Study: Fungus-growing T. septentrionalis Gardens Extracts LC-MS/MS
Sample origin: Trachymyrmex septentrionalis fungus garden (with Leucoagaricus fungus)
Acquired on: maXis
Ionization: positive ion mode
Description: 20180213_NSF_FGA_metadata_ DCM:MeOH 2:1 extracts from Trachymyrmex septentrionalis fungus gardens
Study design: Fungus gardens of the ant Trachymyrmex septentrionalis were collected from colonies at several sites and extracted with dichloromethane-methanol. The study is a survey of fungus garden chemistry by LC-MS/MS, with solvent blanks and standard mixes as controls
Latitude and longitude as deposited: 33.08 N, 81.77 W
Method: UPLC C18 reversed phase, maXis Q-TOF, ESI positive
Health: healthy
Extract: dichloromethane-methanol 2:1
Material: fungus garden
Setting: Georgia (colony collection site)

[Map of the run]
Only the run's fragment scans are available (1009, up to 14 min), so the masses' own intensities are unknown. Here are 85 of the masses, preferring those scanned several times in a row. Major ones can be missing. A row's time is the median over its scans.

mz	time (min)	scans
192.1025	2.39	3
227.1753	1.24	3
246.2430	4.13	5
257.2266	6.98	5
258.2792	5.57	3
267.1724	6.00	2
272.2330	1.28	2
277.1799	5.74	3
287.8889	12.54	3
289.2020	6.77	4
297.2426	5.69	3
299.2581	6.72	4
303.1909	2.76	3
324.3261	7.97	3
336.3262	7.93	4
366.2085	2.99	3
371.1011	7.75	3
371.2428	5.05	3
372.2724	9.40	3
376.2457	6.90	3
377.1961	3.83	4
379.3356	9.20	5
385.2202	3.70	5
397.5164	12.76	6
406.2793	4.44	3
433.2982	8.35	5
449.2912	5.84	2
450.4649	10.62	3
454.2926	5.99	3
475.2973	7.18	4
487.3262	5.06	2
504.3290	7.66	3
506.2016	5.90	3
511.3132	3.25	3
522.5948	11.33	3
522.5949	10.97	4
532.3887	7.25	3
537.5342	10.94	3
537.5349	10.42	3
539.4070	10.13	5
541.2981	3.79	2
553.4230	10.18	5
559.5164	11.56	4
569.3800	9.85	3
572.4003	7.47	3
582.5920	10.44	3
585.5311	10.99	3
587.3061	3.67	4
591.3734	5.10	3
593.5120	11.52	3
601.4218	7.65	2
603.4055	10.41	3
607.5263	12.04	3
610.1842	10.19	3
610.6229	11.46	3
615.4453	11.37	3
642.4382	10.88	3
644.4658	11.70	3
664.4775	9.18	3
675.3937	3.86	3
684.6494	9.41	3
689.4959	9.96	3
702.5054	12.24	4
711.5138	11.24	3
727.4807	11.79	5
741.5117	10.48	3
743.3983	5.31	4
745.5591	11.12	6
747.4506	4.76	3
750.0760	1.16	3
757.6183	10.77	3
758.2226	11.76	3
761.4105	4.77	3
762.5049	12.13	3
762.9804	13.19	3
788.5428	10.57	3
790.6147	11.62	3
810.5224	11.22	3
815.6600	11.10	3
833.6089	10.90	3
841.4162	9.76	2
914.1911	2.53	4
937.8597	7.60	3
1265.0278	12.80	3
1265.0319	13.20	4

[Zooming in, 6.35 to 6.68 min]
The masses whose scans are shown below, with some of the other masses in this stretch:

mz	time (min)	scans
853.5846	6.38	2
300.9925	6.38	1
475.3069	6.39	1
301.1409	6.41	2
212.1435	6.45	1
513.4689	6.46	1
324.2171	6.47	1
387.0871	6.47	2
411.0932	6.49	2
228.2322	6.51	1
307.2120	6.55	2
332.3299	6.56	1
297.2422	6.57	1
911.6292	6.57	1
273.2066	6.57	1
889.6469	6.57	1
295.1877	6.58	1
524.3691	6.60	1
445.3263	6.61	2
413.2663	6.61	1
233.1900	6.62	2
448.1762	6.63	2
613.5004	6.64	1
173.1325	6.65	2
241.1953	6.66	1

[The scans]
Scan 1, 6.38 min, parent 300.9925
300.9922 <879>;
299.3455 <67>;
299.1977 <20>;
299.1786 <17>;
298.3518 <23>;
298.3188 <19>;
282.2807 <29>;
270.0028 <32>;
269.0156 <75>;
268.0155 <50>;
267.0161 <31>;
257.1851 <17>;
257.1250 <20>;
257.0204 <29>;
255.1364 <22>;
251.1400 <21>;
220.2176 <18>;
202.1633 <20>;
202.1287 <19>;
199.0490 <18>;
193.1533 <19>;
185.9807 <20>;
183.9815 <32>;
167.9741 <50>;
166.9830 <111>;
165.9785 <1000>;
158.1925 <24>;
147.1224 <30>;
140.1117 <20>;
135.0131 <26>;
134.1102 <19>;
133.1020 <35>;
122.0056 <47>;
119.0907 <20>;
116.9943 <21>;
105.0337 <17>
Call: Ion C14H9N2S3+, likely [M+H]+ of C14H8N2S3; structure open.
Peak assignments: m/z 122.0056 C6H4NS+; m/z 165.9785 C7H4NS2+; m/z 300.9922 C14H9N2S3+ precursor

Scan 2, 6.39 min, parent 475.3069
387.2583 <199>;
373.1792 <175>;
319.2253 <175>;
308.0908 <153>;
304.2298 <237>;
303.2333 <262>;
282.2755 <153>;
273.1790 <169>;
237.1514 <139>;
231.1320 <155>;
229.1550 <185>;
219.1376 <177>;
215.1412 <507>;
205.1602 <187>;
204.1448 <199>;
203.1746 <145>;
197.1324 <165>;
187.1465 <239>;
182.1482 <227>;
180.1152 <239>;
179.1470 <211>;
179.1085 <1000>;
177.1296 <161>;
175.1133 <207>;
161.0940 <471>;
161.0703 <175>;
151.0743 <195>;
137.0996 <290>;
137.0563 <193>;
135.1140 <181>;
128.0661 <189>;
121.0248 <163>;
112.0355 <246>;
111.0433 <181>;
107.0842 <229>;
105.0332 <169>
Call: Tentative composition C24H44NO8+. The selected precursor is its M+1 isotope peak.

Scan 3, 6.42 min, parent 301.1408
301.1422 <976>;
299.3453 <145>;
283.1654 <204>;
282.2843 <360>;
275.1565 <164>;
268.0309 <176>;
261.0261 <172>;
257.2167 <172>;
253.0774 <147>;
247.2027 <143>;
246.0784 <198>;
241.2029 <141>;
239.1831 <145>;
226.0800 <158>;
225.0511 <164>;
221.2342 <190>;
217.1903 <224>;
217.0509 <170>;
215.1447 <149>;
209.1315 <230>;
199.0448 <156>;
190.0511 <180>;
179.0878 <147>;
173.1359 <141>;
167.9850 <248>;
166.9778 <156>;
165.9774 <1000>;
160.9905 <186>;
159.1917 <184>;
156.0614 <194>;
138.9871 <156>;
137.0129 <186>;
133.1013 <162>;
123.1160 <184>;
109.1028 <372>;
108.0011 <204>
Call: The ion is C16H22NaO4+. This ion alone may not settle the call. Some main peaks are unassigned, so the spectrum may be mixed.

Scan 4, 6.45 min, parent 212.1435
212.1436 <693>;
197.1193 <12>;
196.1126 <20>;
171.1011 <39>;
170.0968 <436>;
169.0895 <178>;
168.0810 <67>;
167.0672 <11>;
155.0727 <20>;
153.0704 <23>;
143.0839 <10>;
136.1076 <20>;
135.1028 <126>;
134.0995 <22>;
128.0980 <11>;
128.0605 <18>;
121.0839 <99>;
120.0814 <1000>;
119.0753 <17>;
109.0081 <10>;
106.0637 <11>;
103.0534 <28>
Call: The ion is C15H18N+. Class: Benzene and substituted derivatives.
Peak assignments: m/z 120.0814 C8H10N+ loss of C7H8; m/z 168.0810 C12H10N+ loss of C3H8; m/z 169.0895 C12H11N+•; m/z 170.0968 C12H12N+ loss of C3H6; m/z 212.1436 C15H18N+ precursor

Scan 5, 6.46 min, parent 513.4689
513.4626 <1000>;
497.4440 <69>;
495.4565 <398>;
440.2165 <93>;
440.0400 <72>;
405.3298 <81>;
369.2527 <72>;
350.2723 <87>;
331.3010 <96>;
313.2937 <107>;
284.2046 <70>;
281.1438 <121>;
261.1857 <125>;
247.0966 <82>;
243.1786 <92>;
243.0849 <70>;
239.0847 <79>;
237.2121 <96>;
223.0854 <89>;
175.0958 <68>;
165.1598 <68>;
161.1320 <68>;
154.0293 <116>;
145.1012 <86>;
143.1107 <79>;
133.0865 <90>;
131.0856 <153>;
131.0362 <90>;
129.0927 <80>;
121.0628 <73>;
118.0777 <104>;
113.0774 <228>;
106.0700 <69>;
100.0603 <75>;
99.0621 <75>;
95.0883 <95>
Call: Small ions: 145.1012 C11H13+, 131.0856 C10H11+. No formula scored well. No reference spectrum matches.

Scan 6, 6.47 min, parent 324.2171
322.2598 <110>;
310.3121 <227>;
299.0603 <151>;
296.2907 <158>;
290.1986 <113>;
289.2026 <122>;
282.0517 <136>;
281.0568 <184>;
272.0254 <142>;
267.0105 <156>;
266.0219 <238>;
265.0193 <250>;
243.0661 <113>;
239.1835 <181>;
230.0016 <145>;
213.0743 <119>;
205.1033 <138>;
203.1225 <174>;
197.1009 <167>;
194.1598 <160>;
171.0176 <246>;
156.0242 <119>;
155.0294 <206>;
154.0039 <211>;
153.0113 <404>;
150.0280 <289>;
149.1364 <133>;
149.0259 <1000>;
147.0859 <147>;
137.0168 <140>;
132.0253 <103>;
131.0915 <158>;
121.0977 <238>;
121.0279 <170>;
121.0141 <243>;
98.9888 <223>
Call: Tentative composition C18H30NO4+. Some main peaks are unassigned, so the spectrum may be mixed.

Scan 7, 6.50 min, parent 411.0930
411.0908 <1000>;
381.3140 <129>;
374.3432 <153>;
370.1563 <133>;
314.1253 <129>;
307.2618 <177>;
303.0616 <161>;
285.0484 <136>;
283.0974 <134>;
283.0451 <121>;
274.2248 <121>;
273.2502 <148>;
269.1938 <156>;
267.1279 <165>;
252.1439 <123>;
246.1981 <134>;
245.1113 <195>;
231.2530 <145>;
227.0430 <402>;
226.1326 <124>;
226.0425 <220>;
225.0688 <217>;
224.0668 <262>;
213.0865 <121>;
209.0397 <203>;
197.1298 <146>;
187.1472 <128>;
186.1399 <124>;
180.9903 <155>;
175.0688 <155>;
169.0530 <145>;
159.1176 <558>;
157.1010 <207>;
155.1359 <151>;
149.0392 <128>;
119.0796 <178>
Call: Small ions: 159.1176 C12H15+, 157.1010 C12H13+. No formula scored well. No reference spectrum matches.

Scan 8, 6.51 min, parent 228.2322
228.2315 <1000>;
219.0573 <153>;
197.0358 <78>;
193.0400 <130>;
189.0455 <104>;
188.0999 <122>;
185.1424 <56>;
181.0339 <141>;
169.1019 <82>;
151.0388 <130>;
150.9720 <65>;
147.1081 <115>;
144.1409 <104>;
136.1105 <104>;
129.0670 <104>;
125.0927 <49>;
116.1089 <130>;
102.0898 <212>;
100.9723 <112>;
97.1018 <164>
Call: Tentative composition C14H30NO+. Some main peaks are unassigned, so the spectrum may be mixed.

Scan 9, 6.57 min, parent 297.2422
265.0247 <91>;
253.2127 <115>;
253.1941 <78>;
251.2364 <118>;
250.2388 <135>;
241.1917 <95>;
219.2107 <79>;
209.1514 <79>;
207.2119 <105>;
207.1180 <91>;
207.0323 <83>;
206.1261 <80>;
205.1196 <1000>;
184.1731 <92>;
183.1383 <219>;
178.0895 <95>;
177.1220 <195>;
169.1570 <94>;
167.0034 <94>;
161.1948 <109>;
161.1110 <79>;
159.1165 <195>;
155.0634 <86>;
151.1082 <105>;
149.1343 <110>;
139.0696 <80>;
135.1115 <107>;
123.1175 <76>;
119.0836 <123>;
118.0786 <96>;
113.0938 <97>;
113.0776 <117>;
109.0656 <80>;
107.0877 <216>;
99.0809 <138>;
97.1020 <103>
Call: Tentative composition C18H33O3+. Some main peaks are unassigned, so the spectrum may be mixed.

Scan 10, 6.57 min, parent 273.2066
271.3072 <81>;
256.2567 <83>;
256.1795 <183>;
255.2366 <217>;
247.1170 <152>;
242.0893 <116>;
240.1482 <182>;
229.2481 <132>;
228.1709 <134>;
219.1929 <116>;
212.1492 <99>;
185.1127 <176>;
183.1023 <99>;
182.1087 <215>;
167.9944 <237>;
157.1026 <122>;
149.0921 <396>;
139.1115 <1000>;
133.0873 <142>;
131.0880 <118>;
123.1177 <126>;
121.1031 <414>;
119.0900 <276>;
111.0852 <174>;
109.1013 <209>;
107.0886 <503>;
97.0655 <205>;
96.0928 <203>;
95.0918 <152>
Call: Losses from the precursor: NH3 to 256.1795. Small ions: 123.1177 C9H15+, 109.1013 C8H13+, 97.0655 C6H9O+. No formula scored well. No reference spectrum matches.

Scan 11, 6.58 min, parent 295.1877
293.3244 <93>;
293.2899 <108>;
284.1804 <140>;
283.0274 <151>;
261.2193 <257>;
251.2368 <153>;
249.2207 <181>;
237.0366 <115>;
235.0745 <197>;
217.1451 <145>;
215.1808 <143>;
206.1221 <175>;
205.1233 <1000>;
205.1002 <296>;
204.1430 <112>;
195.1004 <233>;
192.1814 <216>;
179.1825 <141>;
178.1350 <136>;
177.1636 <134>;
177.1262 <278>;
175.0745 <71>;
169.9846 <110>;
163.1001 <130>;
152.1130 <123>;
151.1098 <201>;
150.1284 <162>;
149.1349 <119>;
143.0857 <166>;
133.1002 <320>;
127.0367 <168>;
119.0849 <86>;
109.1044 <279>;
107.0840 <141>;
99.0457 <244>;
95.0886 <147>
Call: Small ions: 150.1284 C10H16N+. Candidate ion formulas, none certain: C17H27O4+ 0.09. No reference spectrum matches.

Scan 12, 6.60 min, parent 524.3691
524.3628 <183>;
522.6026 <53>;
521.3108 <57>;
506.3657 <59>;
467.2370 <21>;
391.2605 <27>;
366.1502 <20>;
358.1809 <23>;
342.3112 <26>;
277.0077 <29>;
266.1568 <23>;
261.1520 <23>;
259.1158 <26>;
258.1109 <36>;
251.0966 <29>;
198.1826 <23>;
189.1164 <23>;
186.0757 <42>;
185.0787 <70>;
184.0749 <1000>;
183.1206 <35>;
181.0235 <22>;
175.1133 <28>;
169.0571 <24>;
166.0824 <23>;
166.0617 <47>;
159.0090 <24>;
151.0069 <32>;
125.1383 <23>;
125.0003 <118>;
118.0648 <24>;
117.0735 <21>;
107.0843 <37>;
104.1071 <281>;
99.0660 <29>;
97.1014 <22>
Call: Lipid: LPC 18:0 (C26H54NO7P, [M+H]+).
Peak assignments: m/z 104.1071 C5H14NO+; m/z 125.0003 C2H6O4P+; m/z 166.0617 C5H13NO3P+; m/z 186.0757 C8H12NO4+

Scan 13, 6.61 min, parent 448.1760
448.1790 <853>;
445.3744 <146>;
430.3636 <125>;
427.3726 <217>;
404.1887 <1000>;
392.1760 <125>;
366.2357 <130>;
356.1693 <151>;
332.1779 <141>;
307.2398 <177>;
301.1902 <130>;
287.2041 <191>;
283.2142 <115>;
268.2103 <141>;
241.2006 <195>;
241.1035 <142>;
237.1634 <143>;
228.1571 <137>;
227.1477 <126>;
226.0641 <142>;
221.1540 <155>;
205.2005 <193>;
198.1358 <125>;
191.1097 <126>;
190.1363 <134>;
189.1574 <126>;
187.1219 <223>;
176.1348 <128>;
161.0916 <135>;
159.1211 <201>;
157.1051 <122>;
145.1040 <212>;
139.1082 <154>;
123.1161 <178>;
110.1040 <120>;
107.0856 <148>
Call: Losses from the precursor: CO2 to 404.1887. Small ions: 161.0916 C6H13N2O3+, 107.0856 C8H11+. No formula scored well. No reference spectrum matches.

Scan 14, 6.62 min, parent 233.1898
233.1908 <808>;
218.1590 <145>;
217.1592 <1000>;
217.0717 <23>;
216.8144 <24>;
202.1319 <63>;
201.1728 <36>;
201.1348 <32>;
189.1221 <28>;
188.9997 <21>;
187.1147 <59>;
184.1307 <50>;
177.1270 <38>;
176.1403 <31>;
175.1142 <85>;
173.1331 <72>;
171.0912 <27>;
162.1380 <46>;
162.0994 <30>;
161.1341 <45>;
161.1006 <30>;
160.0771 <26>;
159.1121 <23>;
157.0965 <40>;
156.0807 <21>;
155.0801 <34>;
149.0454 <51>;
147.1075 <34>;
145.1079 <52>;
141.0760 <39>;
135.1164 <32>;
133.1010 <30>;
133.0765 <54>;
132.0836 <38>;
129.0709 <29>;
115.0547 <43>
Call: Ion C16H25O+, likely [M+H]+ of C16H24O; structure open.
Peak assignments: m/z 115.0547 C9H7+; m/z 173.1331 C13H17+ loss of C3H8O; m/z 217.1592 C15H21O+ loss of CH4; m/z 233.1908 C16H25O+ precursor
Ranked candidates for C16H24O [M+H]+: 1-(2,6,6-Trimethyl-2-cyclohexen-1-yl)-1,6-heptadien-3-one, C=CCCC(=O)C=CC1C(C)=CCCC1(C)C: 0.31; C=CCC(C=C1C(C)=CCCC1(C)C)C(C)=O: 0.09; C=C(C)C1OC2CCCCC2C2=CCCCC21: 0.08; other: 0.52

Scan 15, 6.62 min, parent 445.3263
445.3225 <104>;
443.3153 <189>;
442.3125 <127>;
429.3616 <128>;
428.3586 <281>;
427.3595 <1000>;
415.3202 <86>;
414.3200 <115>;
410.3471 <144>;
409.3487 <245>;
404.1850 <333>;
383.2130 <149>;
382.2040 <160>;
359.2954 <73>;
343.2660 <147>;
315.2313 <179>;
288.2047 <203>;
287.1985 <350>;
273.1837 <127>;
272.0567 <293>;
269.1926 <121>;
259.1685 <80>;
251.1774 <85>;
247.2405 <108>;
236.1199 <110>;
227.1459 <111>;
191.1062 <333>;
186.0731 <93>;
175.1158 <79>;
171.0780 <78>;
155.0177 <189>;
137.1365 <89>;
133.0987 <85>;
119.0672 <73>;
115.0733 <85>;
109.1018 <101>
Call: Losses from the precursor: HCl to 409.3487. Small ions: 109.1018 C8H13+. No formula scored well. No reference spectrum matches.

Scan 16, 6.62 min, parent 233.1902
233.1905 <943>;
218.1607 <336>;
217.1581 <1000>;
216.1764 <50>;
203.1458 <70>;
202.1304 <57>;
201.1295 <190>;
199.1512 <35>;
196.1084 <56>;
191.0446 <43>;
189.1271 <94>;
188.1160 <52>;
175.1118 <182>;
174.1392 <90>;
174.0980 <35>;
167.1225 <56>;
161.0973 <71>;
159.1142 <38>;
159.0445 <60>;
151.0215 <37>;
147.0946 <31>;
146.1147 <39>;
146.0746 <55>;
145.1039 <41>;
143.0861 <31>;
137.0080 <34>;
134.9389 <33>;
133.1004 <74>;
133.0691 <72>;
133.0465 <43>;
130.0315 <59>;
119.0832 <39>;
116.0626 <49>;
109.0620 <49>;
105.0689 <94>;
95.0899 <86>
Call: Ion C16H25O+, likely [M+H]+ of C16H24O; structure open. This scan alone may not settle the call.
Peak assignments: m/z 105.0689 C8H9+; m/z 133.1004 C10H13+; m/z 161.0973 C11H13O+ loss of C5H12; m/z 175.1118 C12H15O+ loss of C4H10; m/z 189.1271 C13H17O+ loss of C3H8; m/z 217.1581 C15H21O+ loss of CH4; m/z 233.1905 C16H25O+ precursor

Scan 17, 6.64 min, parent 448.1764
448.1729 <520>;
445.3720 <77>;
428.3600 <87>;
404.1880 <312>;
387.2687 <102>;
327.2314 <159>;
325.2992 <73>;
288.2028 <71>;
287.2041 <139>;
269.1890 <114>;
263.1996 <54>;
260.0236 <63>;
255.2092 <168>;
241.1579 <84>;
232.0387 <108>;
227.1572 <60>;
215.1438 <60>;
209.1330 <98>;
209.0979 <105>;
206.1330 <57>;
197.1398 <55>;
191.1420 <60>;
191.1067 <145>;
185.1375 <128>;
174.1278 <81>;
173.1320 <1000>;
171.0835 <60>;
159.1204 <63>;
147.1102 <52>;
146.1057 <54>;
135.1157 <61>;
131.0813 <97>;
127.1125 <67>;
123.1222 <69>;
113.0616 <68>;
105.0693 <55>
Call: Losses from the precursor: CO2 to 404.1880. Small ions: 174.1278 C12H16N+, 131.0813 C5H11N2O2+, 127.1125 C8H15O+. No formula scored well. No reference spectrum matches.

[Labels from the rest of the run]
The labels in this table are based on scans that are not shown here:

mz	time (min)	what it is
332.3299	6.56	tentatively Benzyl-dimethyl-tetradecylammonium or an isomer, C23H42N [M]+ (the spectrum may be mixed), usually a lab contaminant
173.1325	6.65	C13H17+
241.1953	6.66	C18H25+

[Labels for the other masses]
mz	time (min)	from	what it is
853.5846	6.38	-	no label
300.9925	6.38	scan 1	probably C14H8N2S3 [M+H]+
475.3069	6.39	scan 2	perhaps an isotope peak of C24H44NO8+
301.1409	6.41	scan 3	probably C16H22NaO4+ (the spectrum may be mixed)
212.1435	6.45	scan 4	C15H18N+
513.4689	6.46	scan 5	no label
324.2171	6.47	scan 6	tentatively C18H30NO4+ (the spectrum may be mixed)
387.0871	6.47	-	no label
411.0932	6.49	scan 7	no label
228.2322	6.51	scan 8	tentatively C14H30NO+ (the spectrum may be mixed)
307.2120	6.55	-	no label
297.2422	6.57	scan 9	tentatively C18H33O3+ (the spectrum may be mixed)
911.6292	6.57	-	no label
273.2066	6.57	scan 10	no label
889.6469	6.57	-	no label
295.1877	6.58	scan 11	no label
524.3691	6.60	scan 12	LPC 18:0, C26H54NO7P [M+H]+
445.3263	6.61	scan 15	no label
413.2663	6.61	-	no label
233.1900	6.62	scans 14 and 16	probably C16H24O [M+H]+
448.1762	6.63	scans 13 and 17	no label
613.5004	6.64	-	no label